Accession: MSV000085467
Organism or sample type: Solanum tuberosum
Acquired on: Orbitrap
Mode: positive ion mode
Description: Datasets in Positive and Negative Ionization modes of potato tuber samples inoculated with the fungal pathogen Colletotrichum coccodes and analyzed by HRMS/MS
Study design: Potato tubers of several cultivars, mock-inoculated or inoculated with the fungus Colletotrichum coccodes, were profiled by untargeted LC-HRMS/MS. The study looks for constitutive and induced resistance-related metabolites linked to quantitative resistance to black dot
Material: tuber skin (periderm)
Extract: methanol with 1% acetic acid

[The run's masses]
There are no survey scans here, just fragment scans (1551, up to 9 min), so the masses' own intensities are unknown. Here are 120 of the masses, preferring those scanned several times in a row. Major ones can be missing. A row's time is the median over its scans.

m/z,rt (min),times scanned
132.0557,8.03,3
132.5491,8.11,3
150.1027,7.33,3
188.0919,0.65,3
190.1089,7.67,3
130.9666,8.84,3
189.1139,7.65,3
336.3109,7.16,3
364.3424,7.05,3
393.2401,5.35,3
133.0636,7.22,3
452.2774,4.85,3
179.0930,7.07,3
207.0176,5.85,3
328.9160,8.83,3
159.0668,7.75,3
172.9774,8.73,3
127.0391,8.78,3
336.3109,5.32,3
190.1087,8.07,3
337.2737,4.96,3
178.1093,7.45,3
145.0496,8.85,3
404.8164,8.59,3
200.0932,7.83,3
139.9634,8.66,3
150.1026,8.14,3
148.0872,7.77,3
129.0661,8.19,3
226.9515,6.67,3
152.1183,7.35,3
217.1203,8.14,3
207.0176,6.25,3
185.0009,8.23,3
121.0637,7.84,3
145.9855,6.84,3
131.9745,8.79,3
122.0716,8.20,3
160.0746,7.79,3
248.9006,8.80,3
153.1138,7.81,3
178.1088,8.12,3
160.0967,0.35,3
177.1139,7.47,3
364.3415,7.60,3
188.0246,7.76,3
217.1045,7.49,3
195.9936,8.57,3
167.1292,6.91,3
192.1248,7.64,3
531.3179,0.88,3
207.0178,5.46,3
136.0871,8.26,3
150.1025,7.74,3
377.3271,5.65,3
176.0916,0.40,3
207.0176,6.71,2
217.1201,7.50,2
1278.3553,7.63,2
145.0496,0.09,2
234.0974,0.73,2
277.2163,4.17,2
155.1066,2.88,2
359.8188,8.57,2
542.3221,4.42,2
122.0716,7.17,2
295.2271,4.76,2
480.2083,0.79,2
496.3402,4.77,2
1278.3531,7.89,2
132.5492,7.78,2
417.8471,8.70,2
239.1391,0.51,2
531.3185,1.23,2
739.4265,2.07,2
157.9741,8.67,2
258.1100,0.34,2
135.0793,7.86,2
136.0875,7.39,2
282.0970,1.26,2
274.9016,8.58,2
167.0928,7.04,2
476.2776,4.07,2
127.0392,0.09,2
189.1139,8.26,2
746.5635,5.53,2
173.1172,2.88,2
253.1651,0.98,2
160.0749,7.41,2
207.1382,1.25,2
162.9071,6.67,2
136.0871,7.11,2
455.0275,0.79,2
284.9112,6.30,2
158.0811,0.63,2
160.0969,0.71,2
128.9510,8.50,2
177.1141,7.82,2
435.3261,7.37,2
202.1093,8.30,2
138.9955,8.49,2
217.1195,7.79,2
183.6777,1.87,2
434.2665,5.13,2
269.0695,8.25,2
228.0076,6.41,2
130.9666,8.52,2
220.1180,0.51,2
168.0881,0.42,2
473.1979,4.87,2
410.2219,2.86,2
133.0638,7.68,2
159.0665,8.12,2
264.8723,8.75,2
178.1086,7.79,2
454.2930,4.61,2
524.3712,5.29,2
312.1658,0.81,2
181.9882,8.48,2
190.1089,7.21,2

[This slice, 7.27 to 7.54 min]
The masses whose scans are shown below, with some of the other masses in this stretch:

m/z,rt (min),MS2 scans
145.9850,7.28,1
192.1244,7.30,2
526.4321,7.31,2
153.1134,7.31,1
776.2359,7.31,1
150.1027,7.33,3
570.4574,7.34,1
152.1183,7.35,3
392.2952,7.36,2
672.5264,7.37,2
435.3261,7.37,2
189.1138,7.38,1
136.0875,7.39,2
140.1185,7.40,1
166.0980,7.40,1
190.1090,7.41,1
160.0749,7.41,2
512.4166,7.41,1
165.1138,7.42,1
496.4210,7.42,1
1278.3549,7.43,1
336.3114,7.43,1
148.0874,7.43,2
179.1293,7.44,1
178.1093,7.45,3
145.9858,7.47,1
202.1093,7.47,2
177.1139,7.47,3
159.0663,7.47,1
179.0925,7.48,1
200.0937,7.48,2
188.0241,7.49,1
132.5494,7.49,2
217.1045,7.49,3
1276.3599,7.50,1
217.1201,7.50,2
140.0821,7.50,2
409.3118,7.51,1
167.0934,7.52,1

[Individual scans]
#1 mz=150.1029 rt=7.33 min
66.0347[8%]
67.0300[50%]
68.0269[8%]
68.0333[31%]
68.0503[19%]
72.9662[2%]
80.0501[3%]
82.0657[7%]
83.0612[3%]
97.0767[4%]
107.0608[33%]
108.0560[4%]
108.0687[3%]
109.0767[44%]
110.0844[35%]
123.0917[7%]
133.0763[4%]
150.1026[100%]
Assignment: The ion is C8H12N3+. Estimated probability 0.98.
Annotated peaks:
- 66.0347: C4H4N+ (loss of C4H8N2)
- 67.0300: C3H3N2+ (loss of C5H9N)
- 68.0503: C4H6N+ (loss of C4H6N2)
- 80.0501: C5H6N+ (loss of C3H6N2)
- 82.0657: C5H8N+ (loss of C3H4N2)
- 83.0612: C4H7N2+ (loss of C4H5N)
- 97.0767: C5H9N2+ (loss of C3H3N)
- 107.0608: C6H7N2+ (loss of C2H5N)
- 108.0560: C5H6N3+ (loss of C3H6)
- 109.0767: C6H9N2+ (loss of C2H3N)
- 123.0917: C7H11N2+ (loss of HCN)
- 133.0763: C8H9N2+ (loss of NH3)
- 150.1026: C8H12N3+ (precursor)

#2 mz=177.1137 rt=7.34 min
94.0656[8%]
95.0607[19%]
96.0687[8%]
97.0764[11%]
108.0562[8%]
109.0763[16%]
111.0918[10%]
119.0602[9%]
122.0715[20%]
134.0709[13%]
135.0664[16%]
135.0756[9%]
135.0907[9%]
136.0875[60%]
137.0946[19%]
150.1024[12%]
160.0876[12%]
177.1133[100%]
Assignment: The ion is C9H13N4+. Estimated probability 1.00.
Annotated peaks:
- 94.0656: C6H8N+ (loss of C3H5N3)
- 95.0607: C5H7N2+ (loss of C4H6N2)
- 97.0764: C5H9N2+ (loss of C4H4N2)
- 108.0562: C5H6N3+ (loss of C4H7N)
- 109.0763: C6H9N2+ (loss of C3H4N2)
- 111.0918: C6H11N2+ (loss of C3H2N2)
- 119.0602: C7H7N2+ (loss of C2H6N2)
- 122.0715: C6H8N3+ (loss of C3H5N)
- 134.0709: C7H8N3+ (loss of C2H5N)
- 135.0664: C6H7N4+ (loss of C3H6)
- 136.0875: C7H10N3+ (loss of C2H3N)
- 137.0946: C7H11N3+•
- 150.1024: C8H12N3+ (loss of HCN)
- 160.0876: C9H10N3+ (loss of NH3)
- 177.1133: C9H13N4+ (precursor)

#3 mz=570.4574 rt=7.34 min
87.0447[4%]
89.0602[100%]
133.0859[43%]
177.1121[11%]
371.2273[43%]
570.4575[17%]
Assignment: C29H64NO9+; most likely C29H60O9 as [M+NH4]+. No structure assigned. Estimated probability 0.95.
Annotated peaks:
- 87.0447: C4H7O2+
- 89.0602: C4H9O2+
- 133.0859: C6H13O3+
- 177.1121: C8H17O4+
- 371.2273: C16H35O9+
- 570.4575: C29H64NO9+ (precursor)
Structure candidates for C29H60O9 [M+NH4]+, most likely first:
- CCCCCCCCCCCC(C)OCCOCCOCCOCCOCCOCCOCCOCCO (0.26)
- CCCCCCCCCCCCCOCCOCCOCCOCCOCCOCCOCCOCCO (0.14)
- CCCCCCCCCCC(CC)OCCOCCOCCOCCOCCOCCOCCOCCO (in silico) (0.04)
- CCCCCCC(CCCCCC)OCCOCCOCCOCCOCCOCCOCCOCCO (in silico) (0.03)
- not listed (0.53)

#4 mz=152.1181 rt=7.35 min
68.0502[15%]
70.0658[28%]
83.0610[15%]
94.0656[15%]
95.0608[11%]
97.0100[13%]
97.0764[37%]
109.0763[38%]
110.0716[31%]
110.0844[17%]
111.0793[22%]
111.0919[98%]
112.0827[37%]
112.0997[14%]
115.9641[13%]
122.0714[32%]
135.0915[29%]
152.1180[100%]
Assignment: Ion formula probably C8H14N3+. Estimated probability 0.75.
Annotated peaks:
- 68.0502: C4H6N+ (loss of C4H8N2)
- 70.0658: C4H8N+ (loss of C4H6N2)
- 83.0610: C4H7N2+ (loss of C4H7N)
- 94.0656: C6H8N+ (loss of C2H6N2)
- 95.0608: C5H7N2+ (loss of C3H7N)
- 97.0764: C5H9N2+ (loss of C3H5N)
- 109.0763: C6H9N2+ (loss of C2H5N)
- 110.0716: C5H8N3+ (loss of C3H6)
- 111.0919: C6H11N2+ (loss of C2H3N)
- 122.0714: C6H8N3+ (loss of C2H6)
- 135.0915: C8H11N2+ (loss of NH3)
- 152.1180: C8H14N3+ (precursor)

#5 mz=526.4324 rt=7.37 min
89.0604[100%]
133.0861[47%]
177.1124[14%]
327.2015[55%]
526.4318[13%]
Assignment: C27H60NO8+; most likely C27H56O8 as [M+NH4]+. No structure assigned. Estimated probability 0.99. Likely class: Organooxygen compounds.
Annotated peaks:
- 327.2015: C14H31O8+
- 526.4318: C27H60NO8+ (precursor)
Structure candidates for C27H56O8 [M+NH4]+, most likely first:
- CCCCCCCCCCCCCOCCOCCOCCOCCOCCOCCOCCO (0.19)
- CCCCCCCCCCCC(C)OCCOCCOCCOCCOCCOCCOCCO (in silico) (0.10)
- not listed (0.71)

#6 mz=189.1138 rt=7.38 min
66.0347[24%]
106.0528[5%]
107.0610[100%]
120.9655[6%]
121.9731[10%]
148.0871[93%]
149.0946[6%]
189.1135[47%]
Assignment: The ion is C10H13N4+. Estimated probability 0.99.
Annotated peaks:
- 66.0347: C4H4N+
- 107.0610: C6H7N2+ (loss of C4H6N2)
- 148.0871: C8H10N3+ (loss of C2H3N)
- 189.1135: C10H13N4+ (precursor)

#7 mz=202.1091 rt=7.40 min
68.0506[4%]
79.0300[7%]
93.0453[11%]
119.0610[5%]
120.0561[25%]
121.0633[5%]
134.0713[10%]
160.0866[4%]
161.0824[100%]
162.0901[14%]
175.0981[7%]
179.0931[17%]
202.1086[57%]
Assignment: The ion is C10H12N5+. Estimated probability 0.99.
Annotated peaks:
- 68.0506: C4H6N+
- 79.0300: C4H3N2+
- 93.0453: C5H5N2+
- 119.0610: C7H7N2+ (loss of C3H5N3)
- 120.0561: C6H6N3+ (loss of C4H6N2)
- 134.0713: C7H8N3+ (loss of C3H4N2)
- 160.0866: C9H10N3+ (loss of CH2N2)
- 161.0824: C8H9N4+ (loss of C2H3N)
- 162.0901: C8H10N4+•
- 175.0981: C9H11N4+ (loss of HCN)
- 202.1086: C10H12N5+ (precursor)

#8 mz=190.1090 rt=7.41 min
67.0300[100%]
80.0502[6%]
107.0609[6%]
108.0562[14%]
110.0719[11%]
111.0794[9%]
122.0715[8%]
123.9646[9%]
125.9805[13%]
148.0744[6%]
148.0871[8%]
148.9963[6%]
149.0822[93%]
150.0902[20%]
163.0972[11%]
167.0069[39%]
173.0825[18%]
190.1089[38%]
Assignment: The ion is C9H12N5+. Estimated probability 0.95.
Annotated peaks:
- 67.0300: C3H3N2+
- 80.0502: C5H6N+
- 107.0609: C6H7N2+ (loss of C3H5N3)
- 108.0562: C5H6N3+ (loss of C4H6N2)
- 110.0719: C5H8N3+ (loss of C4H4N2)
- 122.0715: C6H8N3+ (loss of C3H4N2)
- 148.0871: C8H10N3+ (loss of CH2N2)
- 149.0822: C7H9N4+ (loss of C2H3N)
- 150.0902: C7H10N4+•
- 173.0825: C9H9N4+ (loss of NH3)
- 190.1089: C9H12N5+ (precursor)

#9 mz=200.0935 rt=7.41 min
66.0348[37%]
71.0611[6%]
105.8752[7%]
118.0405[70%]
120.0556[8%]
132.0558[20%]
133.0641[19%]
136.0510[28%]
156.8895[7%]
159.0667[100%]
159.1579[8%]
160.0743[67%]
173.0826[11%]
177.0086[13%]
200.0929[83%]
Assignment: The ion is C10H10N5+. Estimated probability 1.00.
Annotated peaks:
- 66.0348: C4H4N+
- 118.0405: C6H4N3+ (loss of C4H6N2)
- 120.0556: C6H6N3+ (loss of C4H4N2)
- 132.0558: C7H6N3+ (loss of C3H4N2)
- 133.0641: C7H7N3+•
- 159.0667: C8H7N4+ (loss of C2H3N)
- 160.0743: C8H8N4+•
- 173.0826: C9H9N4+ (loss of HCN)
- 200.0929: C10H10N5+ (precursor)

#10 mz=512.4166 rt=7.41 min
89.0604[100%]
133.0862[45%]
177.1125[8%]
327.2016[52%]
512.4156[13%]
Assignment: C26H58NO8+; most likely C26H54O8 as [M+NH4]+. No structure assigned. Estimated probability 0.96.
Annotated peaks:
- 89.0604: C4H9O2+
- 133.0862: C6H13O3+
- 177.1125: C8H17O4+
- 327.2016: C14H31O8+
- 512.4156: C26H58NO8+ (precursor)

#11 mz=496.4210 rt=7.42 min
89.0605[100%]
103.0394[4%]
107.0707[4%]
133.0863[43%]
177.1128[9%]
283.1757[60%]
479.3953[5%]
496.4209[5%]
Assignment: C26H58NO7+; most likely C26H54O7 as [M+NH4]+. No structure assigned. Estimated probability 0.91. Likely class: Organooxygen compounds.
Annotated peaks:
- 103.0394: C4H7O3+
- 107.0707: C4H11O3+
- 283.1757: C12H27O7+
- 479.3953: C26H55O7+ (loss of NH3)
- 496.4209: C26H58NO7+ (precursor)

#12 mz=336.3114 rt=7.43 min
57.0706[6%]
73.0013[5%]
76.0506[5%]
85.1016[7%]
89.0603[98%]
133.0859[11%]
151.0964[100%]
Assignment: Triethylene Glycol Monododecyl Ether, CCCCCCCCCCCCOCCOCCOCCO or a close isomer (C18H38O4, [M+NH4]+). Estimated probability 0.92.
Annotated peaks:
- 57.0706: C4H9+
- 85.1016: C6H13+
- 151.0964: C6H15O4+
Structure candidates for C18H38O4 [M+NH4]+, most likely first:
- Triethylene Glycol Monododecyl Ether, CCCCCCCCCCCCOCCOCCOCCO (0.41)
- 2-[2-[2-(10-methylundecoxy)ethoxy]ethoxy]ethanol, CC(C)CCCCCCCCCOCCOCCOCCO (0.06)
- 2-[2-[2-(3-methylundecoxy)ethoxy]ethoxy]ethanol, CCCCCCCCC(C)CCOCCOCCOCCO (0.05)
- 2-[2-[2-(9-methylundecoxy)ethoxy]ethoxy]ethanol, CCC(C)CCCCCCCCOCCOCCOCCO (0.04)
- 2-[2-[2-(5-methylundecoxy)ethoxy]ethoxy]ethanol, CCCCCCC(C)CCCCOCCOCCOCCO (0.03)
- not listed (0.41)

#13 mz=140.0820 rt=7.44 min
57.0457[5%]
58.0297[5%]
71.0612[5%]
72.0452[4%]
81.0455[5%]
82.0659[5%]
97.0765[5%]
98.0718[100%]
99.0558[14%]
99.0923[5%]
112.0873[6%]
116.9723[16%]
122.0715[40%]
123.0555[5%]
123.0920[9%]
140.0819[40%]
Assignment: C6H10N3O+; most likely C6H9N3O as [M+H]+. No structure assigned. Estimated probability 0.84.
Annotated peaks:
- 57.0457: C2H5N2+ (loss of C4H5NO)
- 58.0297: C2H4NO+ (loss of C4H6N2)
- 71.0612: C3H7N2+ (loss of C3H3NO)
- 72.0452: C3H6NO+ (loss of C3H4N2)
- 81.0455: C4H5N2+ (loss of C2H5NO)
- 82.0659: C5H8N+ (loss of CH2N2O)
- 97.0765: C5H9N2+ (loss of HNCO)
- 98.0718: C4H8N3+ (loss of C2H2O)
- 99.0558: C4H7N2O+ (loss of C2H3N)
- 112.0873: C5H10N3+ (loss of CO)
- 122.0715: C6H8N3+ (loss of H2O)
- 123.0555: C6H7N2O+ (loss of NH3)
- 140.0819: C6H10N3O+ (precursor)

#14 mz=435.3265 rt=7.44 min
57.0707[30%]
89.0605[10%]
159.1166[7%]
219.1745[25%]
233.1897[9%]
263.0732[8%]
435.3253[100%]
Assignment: Ion formula probably C30H43O2+. Estimated probability 0.84.
Annotated peaks:
- 57.0707: C4H9+
- 159.1166: C12H15+
- 219.1745: C15H23O+
- 233.1897: C16H25O+
- 435.3253: C30H43O2+ (precursor)

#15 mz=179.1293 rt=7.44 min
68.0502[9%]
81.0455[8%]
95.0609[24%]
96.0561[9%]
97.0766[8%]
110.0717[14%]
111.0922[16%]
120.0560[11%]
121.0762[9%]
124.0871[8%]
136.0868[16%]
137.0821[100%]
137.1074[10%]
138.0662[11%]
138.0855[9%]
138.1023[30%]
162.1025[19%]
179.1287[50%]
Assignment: The ion is C9H15N4+. Estimated probability 0.99.
Annotated peaks:
- 68.0502: C4H6N+
- 81.0455: C4H5N2+ (loss of C5H10N2)
- 95.0609: C5H7N2+ (loss of C4H8N2)
- 96.0561: C4H6N3+ (loss of C5H9N)
- 97.0766: C5H9N2+ (loss of C4H6N2)
- 110.0717: C5H8N3+ (loss of C4H7N)
- 111.0922: C6H11N2+ (loss of C3H4N2)
- 120.0560: C6H6N3+ (loss of C3H9N)
- 121.0762: C7H9N2+ (loss of C2H6N2)
- 124.0871: C6H10N3+ (loss of C3H5N)
- 136.0868: C7H10N3+ (loss of C2H5N)
- 137.0821: C6H9N4+ (loss of C3H6)
- 137.1074: C8H13N2+ (loss of CH2N2)
- 138.1023: C7H12N3+ (loss of C2H3N)
- 162.1025: C9H12N3+ (loss of NH3)
- 179.1287: C9H15N4+ (precursor)

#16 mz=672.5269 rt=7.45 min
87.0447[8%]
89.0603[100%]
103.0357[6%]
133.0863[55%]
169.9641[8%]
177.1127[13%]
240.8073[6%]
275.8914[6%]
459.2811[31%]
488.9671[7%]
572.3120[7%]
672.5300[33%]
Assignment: C34H74NO11+; most likely C34H70O11 as [M+NH4]+. No structure assigned. Estimated probability 0.91.
Annotated peaks:
- 87.0447: C4H7O2+
- 89.0603: C4H9O2+
- 133.0863: C6H13O3+
- 177.1127: C8H17O4+
- 459.2811: C20H43O11+
- 672.5300: C34H74NO11+ (precursor)
Structure candidates for C34H70O11 [M+NH4]+, most likely first:
- CCCCCCCCCCCCCCOCCOCCOCCOCCOCCOCCOCCOCCOCCOCCO (0.28)
- CCCCCCCCCCCCC(C)OCCOCCOCCOCCOCCOCCOCCOCCOCCOCCO (in silico) (0.05)
- not listed (0.67)

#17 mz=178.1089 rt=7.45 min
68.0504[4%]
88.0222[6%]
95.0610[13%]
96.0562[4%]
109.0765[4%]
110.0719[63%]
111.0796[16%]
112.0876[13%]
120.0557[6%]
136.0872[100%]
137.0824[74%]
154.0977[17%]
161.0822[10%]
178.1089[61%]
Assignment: The ion is C8H12N5+. Estimated probability 1.00.
Annotated peaks:
- 68.0504: C4H6N+
- 95.0610: C5H7N2+ (loss of C3H5N3)
- 96.0562: C4H6N3+ (loss of C4H6N2)
- 109.0765: C6H9N2+ (loss of C2H3N3)
- 110.0719: C5H8N3+ (loss of C3H4N2)
- 112.0876: C5H10N3+ (loss of C3H2N2)
- 120.0557: C6H6N3+ (loss of C2H6N2)
- 136.0872: C7H10N3+ (loss of CH2N2)
- 137.0824: C6H9N4+ (loss of C2H3N)
- 161.0822: C8H9N4+ (loss of NH3)
- 178.1089: C8H12N5+ (precursor)

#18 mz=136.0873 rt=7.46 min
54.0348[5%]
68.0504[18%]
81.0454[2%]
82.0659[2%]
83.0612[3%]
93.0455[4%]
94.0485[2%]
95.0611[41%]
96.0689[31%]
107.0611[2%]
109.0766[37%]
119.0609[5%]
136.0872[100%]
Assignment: The ion is C7H10N3+. Estimated probability 1.00.
Annotated peaks:
- 54.0348: C3H4N+ (loss of C4H6N2)
- 68.0504: C4H6N+ (loss of C3H4N2)
- 81.0454: C4H5N2+ (loss of C3H5N)
- 82.0659: C5H8N+ (loss of C2H2N2)
- 83.0612: C4H7N2+ (loss of C3H3N)
- 93.0455: C5H5N2+ (loss of C2H5N)
- 95.0611: C5H7N2+ (loss of C2H3N)
- 107.0611: C6H7N2+ (loss of CH3N)
- 109.0766: C6H9N2+ (loss of HCN)
- 119.0609: C7H7N2+ (loss of NH3)
- 136.0872: C7H10N3+ (precursor)

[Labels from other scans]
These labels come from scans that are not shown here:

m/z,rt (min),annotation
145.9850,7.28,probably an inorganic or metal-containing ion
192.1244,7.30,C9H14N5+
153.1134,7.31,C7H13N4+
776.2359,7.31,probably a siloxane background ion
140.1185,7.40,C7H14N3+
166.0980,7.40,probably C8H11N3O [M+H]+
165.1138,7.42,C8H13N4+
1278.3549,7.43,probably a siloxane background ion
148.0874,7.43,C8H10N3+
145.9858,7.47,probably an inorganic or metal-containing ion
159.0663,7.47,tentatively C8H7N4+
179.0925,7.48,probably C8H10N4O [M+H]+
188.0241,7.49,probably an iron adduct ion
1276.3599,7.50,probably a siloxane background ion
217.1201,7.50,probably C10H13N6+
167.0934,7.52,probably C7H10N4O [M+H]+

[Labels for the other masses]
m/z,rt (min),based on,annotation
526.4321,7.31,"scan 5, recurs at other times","probably C27H56O8 [M+NH4]+ (perhaps background, or a peak's tail)"
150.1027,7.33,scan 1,C8H12N3+
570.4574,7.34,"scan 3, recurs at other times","probably C29H60O9 [M+NH4]+ (perhaps background, or a peak's tail)"
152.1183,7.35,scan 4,tentatively C8H14N3+
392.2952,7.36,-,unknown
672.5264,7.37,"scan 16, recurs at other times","probably C34H70O11 [M+NH4]+ (perhaps background, or a peak's tail)"
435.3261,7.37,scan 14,tentatively C30H43O2+
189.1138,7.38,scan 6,C10H13N4+
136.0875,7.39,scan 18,C7H10N3+
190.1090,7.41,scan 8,C9H12N5+
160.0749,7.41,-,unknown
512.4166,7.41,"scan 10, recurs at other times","probably C26H54O8 [M+NH4]+ (perhaps background, or a peak's tail)"
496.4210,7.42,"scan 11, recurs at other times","probably C26H54O7 [M+NH4]+ (perhaps background, or a peak's tail)"
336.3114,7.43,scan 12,"Triethylene Glycol Monododecyl Ether or an isomer, C18H38O4 [M+NH4]+, usually a lab contaminant"
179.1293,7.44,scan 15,C9H15N4+
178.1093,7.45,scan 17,C8H12N5+
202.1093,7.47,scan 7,C10H12N5+
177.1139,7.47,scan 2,C9H13N4+
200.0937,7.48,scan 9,C10H10N5+
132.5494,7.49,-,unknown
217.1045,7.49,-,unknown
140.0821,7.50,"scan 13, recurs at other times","probably C6H9N3O [M+H]+ (perhaps background, or a peak's tail)"
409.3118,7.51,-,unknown